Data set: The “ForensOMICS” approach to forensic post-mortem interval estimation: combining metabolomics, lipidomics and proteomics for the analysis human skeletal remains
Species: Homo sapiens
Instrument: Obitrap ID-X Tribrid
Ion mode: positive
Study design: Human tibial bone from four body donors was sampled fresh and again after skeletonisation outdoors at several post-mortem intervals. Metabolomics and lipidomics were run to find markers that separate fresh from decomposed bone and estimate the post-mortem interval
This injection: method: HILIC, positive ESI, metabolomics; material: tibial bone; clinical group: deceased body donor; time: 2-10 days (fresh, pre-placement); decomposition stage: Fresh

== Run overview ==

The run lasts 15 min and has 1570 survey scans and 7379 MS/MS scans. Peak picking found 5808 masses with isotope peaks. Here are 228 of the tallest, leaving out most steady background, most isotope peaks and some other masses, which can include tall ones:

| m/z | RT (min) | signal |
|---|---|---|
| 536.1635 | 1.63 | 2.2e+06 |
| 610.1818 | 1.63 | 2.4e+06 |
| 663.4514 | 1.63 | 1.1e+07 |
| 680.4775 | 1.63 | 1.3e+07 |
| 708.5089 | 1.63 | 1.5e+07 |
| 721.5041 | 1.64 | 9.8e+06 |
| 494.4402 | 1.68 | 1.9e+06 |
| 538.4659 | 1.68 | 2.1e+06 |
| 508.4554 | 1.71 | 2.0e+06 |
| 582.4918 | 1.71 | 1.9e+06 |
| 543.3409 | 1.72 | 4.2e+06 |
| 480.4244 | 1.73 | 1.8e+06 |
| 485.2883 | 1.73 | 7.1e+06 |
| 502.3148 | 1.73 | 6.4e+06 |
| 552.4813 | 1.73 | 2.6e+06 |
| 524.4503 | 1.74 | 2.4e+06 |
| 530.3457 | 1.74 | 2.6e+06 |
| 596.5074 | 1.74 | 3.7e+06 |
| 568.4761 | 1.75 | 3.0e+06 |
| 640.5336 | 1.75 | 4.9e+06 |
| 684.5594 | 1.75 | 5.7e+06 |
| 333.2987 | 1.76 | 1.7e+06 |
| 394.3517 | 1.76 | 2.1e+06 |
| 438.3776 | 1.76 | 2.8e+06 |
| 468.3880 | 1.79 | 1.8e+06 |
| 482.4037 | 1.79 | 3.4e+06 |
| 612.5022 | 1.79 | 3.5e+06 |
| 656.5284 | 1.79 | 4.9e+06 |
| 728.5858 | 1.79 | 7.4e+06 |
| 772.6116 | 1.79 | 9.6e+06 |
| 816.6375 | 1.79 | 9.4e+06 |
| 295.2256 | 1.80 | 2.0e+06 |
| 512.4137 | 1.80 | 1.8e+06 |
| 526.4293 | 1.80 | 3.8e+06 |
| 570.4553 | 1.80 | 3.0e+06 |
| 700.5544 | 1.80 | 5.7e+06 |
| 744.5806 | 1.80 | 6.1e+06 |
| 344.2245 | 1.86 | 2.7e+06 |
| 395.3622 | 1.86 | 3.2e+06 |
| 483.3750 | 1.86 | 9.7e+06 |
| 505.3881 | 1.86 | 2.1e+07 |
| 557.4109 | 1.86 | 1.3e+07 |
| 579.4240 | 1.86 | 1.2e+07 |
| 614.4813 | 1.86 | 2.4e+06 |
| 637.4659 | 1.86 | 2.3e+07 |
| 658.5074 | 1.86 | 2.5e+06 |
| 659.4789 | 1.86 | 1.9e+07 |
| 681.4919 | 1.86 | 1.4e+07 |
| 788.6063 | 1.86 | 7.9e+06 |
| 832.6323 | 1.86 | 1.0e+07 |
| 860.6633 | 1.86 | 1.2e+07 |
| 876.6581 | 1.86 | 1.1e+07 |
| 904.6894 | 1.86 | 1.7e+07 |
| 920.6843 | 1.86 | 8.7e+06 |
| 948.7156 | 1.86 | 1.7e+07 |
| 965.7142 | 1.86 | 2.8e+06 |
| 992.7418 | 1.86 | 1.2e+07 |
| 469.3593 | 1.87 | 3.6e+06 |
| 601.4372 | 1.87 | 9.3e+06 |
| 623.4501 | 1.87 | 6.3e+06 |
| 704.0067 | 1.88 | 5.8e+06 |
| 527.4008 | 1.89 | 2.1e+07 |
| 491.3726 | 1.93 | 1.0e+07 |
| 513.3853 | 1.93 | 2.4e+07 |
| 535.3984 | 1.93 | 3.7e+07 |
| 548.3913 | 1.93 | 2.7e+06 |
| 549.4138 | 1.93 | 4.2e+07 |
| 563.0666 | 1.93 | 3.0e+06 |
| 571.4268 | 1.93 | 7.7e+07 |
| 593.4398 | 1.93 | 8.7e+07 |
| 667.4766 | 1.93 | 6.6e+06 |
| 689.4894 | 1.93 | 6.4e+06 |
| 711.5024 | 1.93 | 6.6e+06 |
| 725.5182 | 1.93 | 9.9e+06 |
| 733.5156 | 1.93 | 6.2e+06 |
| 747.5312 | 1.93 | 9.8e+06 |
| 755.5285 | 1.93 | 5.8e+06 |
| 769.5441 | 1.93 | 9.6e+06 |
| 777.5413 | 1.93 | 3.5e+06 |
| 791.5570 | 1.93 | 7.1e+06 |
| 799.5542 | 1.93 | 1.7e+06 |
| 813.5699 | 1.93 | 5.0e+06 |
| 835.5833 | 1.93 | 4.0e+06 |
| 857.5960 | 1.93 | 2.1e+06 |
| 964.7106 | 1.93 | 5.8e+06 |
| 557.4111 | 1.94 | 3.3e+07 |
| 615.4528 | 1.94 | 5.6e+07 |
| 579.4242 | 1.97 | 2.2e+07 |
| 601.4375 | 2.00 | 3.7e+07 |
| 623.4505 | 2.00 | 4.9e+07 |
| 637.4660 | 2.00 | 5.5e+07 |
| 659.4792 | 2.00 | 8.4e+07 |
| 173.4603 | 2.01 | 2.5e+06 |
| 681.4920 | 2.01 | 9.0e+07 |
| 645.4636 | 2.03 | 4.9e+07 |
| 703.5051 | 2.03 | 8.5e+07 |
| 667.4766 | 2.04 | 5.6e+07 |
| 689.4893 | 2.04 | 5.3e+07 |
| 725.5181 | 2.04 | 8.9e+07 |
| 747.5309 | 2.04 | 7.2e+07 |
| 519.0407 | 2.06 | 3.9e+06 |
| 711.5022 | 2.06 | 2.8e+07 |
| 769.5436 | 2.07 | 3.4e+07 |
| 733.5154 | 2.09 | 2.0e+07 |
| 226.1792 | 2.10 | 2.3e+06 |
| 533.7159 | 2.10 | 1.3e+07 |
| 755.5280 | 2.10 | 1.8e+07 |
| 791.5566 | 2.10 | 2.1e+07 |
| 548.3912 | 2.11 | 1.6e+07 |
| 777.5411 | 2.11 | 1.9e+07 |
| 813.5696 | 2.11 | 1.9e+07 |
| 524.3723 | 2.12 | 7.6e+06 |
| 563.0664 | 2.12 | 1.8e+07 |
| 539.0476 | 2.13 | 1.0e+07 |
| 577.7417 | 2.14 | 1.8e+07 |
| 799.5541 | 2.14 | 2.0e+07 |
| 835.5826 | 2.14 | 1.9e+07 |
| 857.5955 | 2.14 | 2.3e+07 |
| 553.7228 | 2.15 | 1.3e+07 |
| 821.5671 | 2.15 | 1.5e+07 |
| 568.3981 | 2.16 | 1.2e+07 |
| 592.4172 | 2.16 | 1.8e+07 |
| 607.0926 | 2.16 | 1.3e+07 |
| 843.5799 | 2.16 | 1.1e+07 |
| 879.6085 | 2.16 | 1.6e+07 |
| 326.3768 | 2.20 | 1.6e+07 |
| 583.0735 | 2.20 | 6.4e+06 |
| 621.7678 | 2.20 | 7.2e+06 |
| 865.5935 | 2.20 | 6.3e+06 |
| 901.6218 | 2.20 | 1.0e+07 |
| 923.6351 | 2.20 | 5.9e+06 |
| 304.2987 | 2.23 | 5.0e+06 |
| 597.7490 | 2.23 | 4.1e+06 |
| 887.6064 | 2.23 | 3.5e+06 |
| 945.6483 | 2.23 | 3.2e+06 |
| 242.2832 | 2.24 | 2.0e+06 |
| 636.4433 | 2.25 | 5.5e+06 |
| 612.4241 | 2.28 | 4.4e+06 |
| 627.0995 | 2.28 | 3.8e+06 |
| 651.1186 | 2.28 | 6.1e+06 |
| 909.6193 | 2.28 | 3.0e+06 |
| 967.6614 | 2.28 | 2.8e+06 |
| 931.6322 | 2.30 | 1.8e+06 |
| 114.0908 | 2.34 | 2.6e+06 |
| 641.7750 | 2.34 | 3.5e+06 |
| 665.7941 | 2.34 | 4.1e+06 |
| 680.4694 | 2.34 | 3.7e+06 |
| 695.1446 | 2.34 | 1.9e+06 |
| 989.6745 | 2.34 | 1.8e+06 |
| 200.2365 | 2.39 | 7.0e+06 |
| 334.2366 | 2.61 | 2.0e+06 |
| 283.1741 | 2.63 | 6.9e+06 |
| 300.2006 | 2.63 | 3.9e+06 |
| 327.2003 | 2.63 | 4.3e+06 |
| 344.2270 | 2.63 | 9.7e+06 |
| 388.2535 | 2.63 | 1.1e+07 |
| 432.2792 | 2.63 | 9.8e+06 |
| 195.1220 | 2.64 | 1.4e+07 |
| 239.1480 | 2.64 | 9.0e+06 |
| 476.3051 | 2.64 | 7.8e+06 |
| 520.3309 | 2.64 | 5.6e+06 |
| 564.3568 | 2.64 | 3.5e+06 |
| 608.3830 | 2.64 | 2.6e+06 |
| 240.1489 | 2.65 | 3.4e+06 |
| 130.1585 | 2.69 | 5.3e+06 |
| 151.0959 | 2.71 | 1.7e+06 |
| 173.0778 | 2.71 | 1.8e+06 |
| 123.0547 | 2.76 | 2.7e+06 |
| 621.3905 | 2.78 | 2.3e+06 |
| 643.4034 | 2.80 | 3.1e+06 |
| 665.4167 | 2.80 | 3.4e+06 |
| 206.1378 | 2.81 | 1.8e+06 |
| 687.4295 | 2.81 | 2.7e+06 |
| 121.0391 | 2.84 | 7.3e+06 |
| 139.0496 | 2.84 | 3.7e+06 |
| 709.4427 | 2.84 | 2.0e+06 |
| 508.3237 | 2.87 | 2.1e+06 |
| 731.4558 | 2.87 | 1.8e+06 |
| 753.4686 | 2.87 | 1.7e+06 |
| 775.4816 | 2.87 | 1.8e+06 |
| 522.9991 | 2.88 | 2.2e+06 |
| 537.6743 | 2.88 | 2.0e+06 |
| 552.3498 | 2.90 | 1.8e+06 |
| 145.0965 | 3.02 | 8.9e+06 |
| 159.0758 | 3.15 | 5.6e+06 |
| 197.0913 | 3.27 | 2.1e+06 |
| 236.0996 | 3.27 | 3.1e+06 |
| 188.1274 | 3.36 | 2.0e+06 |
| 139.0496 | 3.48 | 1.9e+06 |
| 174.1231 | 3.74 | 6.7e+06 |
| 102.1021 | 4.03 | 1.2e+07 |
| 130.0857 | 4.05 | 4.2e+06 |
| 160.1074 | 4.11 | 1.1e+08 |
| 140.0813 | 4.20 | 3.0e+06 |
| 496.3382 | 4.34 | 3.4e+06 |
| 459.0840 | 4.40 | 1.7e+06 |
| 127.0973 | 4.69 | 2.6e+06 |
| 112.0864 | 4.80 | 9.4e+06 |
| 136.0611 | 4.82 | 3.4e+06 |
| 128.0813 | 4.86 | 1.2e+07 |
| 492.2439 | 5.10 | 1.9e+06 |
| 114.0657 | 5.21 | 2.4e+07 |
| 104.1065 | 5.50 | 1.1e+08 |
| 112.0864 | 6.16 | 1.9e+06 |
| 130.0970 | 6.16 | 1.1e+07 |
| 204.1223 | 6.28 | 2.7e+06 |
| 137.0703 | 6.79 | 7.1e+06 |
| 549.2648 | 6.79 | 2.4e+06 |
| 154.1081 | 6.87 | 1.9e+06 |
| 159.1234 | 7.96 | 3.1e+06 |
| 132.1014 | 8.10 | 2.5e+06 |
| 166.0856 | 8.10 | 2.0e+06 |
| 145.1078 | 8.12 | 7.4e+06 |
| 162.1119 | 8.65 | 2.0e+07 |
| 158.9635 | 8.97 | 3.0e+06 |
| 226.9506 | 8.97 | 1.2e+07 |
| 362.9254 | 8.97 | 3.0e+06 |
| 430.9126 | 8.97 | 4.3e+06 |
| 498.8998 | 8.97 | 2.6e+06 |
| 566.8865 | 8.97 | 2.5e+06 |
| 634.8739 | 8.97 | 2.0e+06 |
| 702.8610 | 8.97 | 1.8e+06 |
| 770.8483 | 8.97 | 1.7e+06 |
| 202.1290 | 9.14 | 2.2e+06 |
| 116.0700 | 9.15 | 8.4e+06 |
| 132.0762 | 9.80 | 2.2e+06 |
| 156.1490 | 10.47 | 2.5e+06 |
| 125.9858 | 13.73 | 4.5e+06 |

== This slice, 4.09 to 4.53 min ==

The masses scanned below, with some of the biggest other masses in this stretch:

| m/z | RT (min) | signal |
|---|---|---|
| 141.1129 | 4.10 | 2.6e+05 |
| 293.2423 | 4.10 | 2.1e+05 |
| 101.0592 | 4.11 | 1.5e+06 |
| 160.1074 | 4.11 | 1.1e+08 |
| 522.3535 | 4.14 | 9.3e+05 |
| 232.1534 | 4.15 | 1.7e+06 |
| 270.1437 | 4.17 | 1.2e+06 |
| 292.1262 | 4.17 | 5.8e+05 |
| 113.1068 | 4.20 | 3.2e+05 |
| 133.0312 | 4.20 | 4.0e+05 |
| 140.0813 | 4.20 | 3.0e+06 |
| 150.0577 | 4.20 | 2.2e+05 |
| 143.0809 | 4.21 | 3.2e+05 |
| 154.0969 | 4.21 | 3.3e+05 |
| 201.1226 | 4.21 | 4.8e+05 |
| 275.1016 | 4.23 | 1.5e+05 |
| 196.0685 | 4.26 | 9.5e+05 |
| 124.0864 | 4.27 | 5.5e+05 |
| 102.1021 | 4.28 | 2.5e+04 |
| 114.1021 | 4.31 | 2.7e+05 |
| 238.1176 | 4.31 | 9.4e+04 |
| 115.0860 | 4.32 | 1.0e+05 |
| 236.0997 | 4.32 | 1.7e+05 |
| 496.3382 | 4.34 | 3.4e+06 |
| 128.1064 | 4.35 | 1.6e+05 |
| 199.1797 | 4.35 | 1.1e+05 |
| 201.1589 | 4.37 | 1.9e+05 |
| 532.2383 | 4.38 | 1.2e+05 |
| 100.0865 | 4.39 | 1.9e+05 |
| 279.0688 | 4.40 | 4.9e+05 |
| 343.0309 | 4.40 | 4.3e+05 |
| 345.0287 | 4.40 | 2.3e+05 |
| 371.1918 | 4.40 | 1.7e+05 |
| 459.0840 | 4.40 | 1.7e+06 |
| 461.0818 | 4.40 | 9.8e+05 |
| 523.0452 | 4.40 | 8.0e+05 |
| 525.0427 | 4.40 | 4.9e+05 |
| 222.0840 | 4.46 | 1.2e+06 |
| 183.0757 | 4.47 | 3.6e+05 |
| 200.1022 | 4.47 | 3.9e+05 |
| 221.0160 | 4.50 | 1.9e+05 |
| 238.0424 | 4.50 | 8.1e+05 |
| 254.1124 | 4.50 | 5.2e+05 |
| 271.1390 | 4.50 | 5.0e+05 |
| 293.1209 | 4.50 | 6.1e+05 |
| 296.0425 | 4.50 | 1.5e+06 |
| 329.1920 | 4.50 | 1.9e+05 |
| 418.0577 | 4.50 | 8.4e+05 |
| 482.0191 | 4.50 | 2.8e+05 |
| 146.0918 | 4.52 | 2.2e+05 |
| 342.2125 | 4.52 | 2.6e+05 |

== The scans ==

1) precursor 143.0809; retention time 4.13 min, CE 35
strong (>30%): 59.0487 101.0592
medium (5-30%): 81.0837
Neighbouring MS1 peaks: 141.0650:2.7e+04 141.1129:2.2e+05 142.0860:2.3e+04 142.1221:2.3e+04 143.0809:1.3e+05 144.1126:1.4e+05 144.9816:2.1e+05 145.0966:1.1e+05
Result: Ion C6H11N2O2+, likely [M+H]+ of C6H10N2O2; structure open. Estimated probability 0.96.
Assigned peaks:
  59.0487 = C3H7O+ (loss of C3H4N2O)
  101.0592 = C5H9O2+ (loss of CH2N2)

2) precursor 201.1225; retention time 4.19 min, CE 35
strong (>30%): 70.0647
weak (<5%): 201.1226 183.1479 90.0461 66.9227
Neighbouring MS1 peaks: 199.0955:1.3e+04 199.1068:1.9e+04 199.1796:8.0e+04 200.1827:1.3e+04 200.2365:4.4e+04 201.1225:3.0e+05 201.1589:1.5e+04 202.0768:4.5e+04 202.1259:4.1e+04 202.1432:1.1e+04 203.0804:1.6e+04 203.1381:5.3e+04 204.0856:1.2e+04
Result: Composition C9H17N2O3+; not identified further. Estimated probability 0.96.
Assigned peaks:
  70.0647 = C4H8N+
  201.1226 = C9H17N2O3+ (precursor)

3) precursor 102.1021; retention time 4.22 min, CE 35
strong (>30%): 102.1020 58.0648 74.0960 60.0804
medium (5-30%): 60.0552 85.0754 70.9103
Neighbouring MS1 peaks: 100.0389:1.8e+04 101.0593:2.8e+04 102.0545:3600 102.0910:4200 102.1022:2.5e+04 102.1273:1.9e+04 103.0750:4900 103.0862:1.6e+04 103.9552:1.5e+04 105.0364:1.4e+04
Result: Ion C4H12N3+, likely [M+H]+ of C4H11N3; structure open. Estimated probability 0.95. Likely class: Organonitrogen compounds.
Assigned peaks:
  58.0648 = C3H8N+ (loss of CH4N2)
  60.0804 = C3H10N+ (loss of CH2N2)
  85.0754 = C4H9N2+ (loss of NH3)
  102.1020 = C4H12N3+ (precursor)
Structure candidates for C4H11N3 [M+H]+, most likely first:
  2-propylguanidine, CCCN=C(N)N (0.08)
  N-amino-N'-propylmethanimidamide, CCCN=CNN (0.04)
  none of these (0.88)

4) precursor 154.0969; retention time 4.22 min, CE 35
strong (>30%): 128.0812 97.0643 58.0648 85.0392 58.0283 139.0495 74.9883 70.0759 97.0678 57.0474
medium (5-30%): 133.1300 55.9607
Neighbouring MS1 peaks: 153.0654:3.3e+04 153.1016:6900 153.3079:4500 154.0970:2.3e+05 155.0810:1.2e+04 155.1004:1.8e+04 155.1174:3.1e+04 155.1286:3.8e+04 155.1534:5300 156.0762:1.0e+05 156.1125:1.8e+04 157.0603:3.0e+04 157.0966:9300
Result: Composition C7H12N3O+; not identified further. Estimated probability 0.91.
Assigned peaks:
  58.0283 = C2H4NO+ (loss of C5H8N2)
  58.0648 = C3H8N+ (loss of C4H4N2O)
  85.0392 = C3H5N2O+ (loss of C4H7N)
  97.0643 = C6H9O+ (loss of CH3N3)
  128.0812 = C5H10N3O+ (loss of C2H2)

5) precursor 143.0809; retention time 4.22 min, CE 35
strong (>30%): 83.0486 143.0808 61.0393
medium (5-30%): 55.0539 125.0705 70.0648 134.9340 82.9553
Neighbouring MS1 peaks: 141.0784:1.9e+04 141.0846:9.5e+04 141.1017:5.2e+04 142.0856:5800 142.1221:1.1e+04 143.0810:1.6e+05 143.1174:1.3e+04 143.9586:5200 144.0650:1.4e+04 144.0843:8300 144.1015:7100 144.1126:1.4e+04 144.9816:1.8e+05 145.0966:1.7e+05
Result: Composition C6H11N2O2+; not identified further. Estimated probability 1.00.
Assigned peaks:
  55.0539 = C4H7+ (loss of C2H4N2O2)
  70.0648 = C4H8N+ (loss of C2H3NO2)
  83.0486 = C5H7O+ (loss of CH4N2O)
  125.0705 = C6H9N2O+ (loss of H2O)
  143.0808 = C6H11N2O2+ (precursor)

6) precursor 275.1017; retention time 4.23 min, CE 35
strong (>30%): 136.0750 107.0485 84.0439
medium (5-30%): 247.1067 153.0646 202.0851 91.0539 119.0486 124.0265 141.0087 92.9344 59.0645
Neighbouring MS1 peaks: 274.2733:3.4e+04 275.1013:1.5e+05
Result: Ion formula probably C14H15N2O4+. Estimated probability 0.81.
Assigned peaks:
  84.0439 = C4H6NO+
  91.0539 = C7H7+
  107.0485 = C7H7O+
  119.0486 = C8H7O+
  124.0265 = C5H4N2O2+•
  136.0750 = C8H10NO+
  153.0646 = C7H9N2O2+
  202.0851 = C12H12NO2+ (loss of C2H3NO2)
  247.1067 = C13H15N2O3+ (loss of CO)

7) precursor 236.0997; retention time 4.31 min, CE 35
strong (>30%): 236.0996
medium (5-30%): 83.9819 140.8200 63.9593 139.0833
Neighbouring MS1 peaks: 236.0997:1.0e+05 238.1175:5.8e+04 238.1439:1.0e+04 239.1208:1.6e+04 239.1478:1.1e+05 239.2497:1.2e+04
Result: Ion C9H15N3NaO3+, likely [M+Na]+ of C9H15N3O3; structure open. Estimated probability 0.92. Likely class: Carboxylic acids and derivatives. Another ion of the same compound would help confirm this.
Assigned peaks:
  139.0833 = C5H12N2NaO+ (loss of C4H3NO2)
  236.0996 = C9H15N3NaO3+ (precursor)

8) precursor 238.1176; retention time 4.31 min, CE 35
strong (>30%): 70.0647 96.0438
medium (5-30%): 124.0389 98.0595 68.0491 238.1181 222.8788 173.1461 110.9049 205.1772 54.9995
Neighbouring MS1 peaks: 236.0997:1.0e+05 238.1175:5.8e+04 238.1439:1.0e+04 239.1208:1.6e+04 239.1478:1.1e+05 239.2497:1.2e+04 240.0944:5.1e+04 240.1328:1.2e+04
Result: Ion C11H16N3O3+, likely [M+H]+ of C11H15N3O3; structure open. Estimated probability 0.95.
Assigned peaks:
  68.0491 = C4H6N+
  70.0647 = C4H8N+
  96.0438 = C5H6NO+
  98.0595 = C5H8NO+
  124.0389 = C6H6NO2+
  238.1181 = C11H16N3O3+ (precursor)

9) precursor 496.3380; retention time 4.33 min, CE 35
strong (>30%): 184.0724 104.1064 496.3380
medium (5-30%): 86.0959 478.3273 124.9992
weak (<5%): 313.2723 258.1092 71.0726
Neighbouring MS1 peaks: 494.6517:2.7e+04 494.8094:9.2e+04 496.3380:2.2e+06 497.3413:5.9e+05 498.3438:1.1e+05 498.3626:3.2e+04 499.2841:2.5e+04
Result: Lipid: LPC 16:0 (C24H50NO7P, [M+H]+).
Assigned peaks:
  86.0959 = C5H12N+
  104.1064 = C5H14NO+
  124.9992 = C2H6O4P+
  184.0724 = C5H15NO4P+
  478.3273 = C24H49NO6P+ (loss of H2O)
  496.3380 = C24H51NO7P+ (precursor)

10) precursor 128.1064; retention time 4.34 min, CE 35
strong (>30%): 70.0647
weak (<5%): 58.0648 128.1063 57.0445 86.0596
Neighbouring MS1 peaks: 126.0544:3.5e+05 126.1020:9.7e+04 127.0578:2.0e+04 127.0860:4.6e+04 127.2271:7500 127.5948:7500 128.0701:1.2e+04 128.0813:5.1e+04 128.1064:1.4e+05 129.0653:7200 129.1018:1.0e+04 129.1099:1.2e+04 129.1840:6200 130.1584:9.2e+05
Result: Ion C7H14NO+, likely [M+H]+ of C7H13NO; structure open. Estimated probability 0.95.
Assigned peaks:
  58.0648 = C3H8N+ (loss of C4H6O)
  70.0647 = C4H8N+ (loss of C3H6O)
  128.1063 = C7H14NO+ (precursor)

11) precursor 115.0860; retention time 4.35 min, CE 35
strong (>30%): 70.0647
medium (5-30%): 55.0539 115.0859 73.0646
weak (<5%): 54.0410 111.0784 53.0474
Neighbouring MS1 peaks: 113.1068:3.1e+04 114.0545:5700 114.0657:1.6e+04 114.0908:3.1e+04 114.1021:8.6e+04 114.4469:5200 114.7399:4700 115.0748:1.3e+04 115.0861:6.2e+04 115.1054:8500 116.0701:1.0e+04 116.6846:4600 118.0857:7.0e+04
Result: Composition C5H11N2O+; not identified further. Estimated probability 1.00. Likely class: Carboxylic acids and derivatives. May be an in-source fragment.
Assigned peaks:
  55.0539 = C4H7+ (loss of CH4N2O)
  70.0647 = C4H8N+ (loss of CH3NO)
  73.0646 = C4H9O+ (loss of CH2N2)
  115.0859 = C5H11N2O+ (precursor)

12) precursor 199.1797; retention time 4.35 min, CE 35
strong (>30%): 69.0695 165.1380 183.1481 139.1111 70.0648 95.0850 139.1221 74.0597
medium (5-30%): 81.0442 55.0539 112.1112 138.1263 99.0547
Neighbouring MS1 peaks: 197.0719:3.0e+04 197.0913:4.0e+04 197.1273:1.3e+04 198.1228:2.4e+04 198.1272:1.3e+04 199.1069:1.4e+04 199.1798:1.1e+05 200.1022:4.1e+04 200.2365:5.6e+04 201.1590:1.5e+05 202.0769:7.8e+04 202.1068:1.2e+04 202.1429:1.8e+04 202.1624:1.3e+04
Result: Ion formula probably C11H23N2O+. Estimated probability 0.86.
Assigned peaks:
  55.0539 = C4H7+
  69.0695 = C5H9+
  70.0648 = C4H8N+
  74.0597 = C3H8NO+
  81.0442 = C4H5N2+
  95.0850 = C7H11+
  99.0547 = C4H7N2O+
  112.1112 = C7H14N+ (loss of C4H9NO)
  138.1263 = C9H16N+ (loss of C2H7NO)
  139.1111 = C9H15O+ (loss of C2H8N2)
  139.1221 = C8H15N2+ (loss of C3H8O)
  165.1380 = C10H17N2+
  183.1481 = C10H19N2O+ (loss of CH4)

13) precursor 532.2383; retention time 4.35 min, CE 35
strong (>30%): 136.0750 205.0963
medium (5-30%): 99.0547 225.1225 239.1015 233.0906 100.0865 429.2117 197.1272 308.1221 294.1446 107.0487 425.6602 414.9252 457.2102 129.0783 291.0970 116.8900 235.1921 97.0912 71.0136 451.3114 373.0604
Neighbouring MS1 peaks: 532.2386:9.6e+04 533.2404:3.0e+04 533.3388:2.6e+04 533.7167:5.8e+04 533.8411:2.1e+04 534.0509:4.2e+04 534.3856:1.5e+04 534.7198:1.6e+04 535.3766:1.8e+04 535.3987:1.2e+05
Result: Ion C25H34N5O8+, likely [M+H]+ of C25H33N5O8; structure open. Estimated probability 0.92. Likely class: Polypeptides.
Assigned peaks:
  99.0547 = C4H7N2O+
  100.0865 = C4H10N3+
  107.0487 = C7H7O+
  136.0750 = C8H10NO+
  197.1272 = C10H17N2O2+
  205.0963 = C11H13N2O2+
  225.1225 = C11H17N2O3+
  233.0906 = C12H13N2O3+
  239.1015 = C11H15N2O4+
  308.1221 = C14H18N3O5+
  429.2117 = C22H29N4O5+
Structure candidates for C25H33N5O8 [M+H]+, most likely first:
  C=C(NC(=O)C(CC(C)C)NC(=O)C1CCC(=O)N1)C(=O)NC(Cc1ccc(O)cc1)C(=O)NCC(=O)O (in silico) (0.09)
  C=C(NC(=O)C(NC(=O)C1CCC(=O)N1)C(C)CC)C(=O)NC(Cc1ccc(O)cc1)C(=O)NCC(=O)O (in silico) (0.08)
  none of these (0.83)

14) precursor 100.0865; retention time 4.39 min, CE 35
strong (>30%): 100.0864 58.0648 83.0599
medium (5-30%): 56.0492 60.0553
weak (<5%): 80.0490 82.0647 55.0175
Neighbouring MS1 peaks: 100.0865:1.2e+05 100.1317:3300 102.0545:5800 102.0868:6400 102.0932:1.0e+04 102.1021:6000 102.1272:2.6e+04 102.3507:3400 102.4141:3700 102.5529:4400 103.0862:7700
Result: Appears at about the same time as scan 13, whose fragments include this mass, so it may be a piece formed before the scan. Going by this scan only: Composition C4H10N3+; not identified further. Estimated probability 1.00.
Assigned peaks:
  56.0492 = C3H6N+ (loss of CH4N2)
  58.0648 = C3H8N+ (loss of CH2N2)
  83.0599 = C4H7N2+ (loss of NH3)
  100.0864 = C4H10N3+ (precursor)

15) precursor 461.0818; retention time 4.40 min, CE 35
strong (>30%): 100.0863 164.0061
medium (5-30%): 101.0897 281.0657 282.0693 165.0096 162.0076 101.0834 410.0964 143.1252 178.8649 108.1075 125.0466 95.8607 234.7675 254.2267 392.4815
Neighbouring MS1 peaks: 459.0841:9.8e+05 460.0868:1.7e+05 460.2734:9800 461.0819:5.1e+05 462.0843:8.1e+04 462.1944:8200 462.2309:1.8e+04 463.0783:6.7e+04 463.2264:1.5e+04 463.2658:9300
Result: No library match. Formula candidates: C17H19N4NaO8P+, score 0.38.

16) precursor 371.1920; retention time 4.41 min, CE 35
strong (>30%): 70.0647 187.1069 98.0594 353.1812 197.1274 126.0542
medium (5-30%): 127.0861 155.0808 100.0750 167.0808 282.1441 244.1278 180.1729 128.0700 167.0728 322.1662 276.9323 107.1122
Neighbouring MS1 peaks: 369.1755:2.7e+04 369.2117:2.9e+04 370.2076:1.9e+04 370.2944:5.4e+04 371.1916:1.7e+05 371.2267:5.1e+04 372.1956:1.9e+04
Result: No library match. Formula: undetermined. Precursor loses H2O to 353.1812.

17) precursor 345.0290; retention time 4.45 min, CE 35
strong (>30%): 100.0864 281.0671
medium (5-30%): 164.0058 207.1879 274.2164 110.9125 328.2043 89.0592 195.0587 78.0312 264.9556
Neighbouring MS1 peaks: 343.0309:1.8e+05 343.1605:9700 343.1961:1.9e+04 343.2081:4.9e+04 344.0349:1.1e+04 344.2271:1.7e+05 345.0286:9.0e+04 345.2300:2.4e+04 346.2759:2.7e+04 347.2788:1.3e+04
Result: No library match. Formula: undetermined.

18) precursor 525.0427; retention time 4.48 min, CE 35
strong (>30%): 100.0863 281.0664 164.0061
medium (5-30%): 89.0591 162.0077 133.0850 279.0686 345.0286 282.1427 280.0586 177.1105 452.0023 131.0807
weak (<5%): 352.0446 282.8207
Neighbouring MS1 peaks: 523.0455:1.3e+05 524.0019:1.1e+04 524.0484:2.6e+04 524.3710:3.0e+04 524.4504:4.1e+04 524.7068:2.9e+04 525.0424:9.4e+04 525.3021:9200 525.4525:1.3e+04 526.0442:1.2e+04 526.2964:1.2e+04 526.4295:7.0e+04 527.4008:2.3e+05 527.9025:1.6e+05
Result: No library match. Formula: undetermined.

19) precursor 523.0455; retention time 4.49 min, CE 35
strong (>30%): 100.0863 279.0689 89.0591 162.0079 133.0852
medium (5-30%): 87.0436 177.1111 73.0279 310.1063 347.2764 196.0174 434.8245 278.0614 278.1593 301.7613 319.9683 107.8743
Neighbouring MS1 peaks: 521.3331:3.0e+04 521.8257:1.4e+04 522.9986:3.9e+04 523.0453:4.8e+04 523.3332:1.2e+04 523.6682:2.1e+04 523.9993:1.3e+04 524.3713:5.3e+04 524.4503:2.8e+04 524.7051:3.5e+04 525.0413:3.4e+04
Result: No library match. Formula: undetermined. The spectrum may be mixed.

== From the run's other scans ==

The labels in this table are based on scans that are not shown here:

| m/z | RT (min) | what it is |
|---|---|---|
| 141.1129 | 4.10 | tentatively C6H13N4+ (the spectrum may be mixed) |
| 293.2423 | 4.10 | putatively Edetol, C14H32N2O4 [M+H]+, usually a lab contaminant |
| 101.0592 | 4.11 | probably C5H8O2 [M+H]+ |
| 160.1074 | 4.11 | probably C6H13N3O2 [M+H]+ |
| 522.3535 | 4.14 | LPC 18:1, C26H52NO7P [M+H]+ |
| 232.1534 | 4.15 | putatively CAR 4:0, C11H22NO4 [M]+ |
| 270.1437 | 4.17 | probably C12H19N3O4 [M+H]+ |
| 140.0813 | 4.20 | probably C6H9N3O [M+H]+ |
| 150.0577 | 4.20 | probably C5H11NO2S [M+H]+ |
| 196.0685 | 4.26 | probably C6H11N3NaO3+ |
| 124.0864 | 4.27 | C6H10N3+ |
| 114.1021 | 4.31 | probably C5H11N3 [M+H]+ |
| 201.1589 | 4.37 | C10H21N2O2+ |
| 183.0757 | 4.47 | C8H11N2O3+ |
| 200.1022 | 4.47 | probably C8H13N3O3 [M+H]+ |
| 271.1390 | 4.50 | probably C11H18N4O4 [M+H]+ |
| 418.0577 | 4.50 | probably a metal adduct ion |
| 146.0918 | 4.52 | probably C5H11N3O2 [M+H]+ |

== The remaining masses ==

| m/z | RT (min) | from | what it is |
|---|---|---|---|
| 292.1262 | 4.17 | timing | probably [M+Na]+ of the molecule that gives 270.1437 (C12H19N3O4) |
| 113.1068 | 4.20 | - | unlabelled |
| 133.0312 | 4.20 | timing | probably [M+H-NH3]+ of the molecule that gives 150.0577 (C5H11NO2S) |
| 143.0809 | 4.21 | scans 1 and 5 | probably C6H10N2O2 [M+H]+ |
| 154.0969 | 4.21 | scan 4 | C7H12N3O+ |
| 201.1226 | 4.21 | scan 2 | C9H17N2O3+ |
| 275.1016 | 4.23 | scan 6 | tentatively C14H15N2O4+ |
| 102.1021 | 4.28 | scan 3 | probably C4H11N3 [M+H]+ |
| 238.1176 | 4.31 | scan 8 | probably C11H15N3O3 [M+H]+ |
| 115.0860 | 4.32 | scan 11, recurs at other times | C5H11N2O+ (perhaps background, or a peak's tail) |
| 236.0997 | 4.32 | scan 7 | probably C9H15N3O3 [M+Na]+ |
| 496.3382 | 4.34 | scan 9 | LPC 16:0, C24H50NO7P [M+H]+ |
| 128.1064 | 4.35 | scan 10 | probably C7H13NO [M+H]+ |
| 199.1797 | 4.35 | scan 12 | tentatively C11H23N2O+ |
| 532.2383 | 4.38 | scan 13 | probably C25H33N5O8 [M+H]+ |
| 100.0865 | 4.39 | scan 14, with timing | C4H10N3+, probably an in-source fragment of the molecule that gives 532.2383 (C25H33N5O8) |
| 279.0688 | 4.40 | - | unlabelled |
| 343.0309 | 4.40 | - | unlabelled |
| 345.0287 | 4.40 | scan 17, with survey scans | probably an isotope peak of 343.0309 |
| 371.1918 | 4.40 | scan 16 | unlabelled |
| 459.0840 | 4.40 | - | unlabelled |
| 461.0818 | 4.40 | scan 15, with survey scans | probably an isotope peak of 459.0840 |
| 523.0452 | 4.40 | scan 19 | unlabelled |
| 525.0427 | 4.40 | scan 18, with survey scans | probably an isotope peak of 523.0452 |
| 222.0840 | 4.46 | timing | probably [M+Na]+ of the molecule that gives 200.1022 (C8H13N3O3) |
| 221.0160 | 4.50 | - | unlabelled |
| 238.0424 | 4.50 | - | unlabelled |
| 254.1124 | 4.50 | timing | probably [M+H-NH3]+ of the molecule that gives 271.1390 (C11H18N4O4) |
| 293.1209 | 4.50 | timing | probably [M+Na]+ of the molecule that gives 271.1390 (C11H18N4O4) |
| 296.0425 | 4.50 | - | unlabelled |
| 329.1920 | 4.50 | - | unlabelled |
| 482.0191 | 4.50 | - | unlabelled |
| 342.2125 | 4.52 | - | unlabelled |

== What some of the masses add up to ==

- At 4.17 min, 2 masses probably come from one molecule, C12H19N3O4: 270.1437 [M+H]+ and 292.1262 [M+Na]+.
- At 4.20 min, 2 masses probably come from one molecule, C5H11NO2S: 150.0577 [M+H]+ and 133.0312 [M+H-NH3]+.
- At 4.38 min, 2 masses probably come from one molecule, C25H33N5O8: 532.2383 [M+H]+ and 100.0865 fragment.
- At 4.47 min, 2 masses probably come from one molecule, C8H13N3O3: 200.1022 [M+H]+ and 222.0840 [M+Na]+.
- At 4.50 min, 3 masses probably come from one molecule, C11H18N4O4: 271.1390 [M+H]+, 293.1209 [M+Na]+ and 254.1124 [M+H-NH3]+.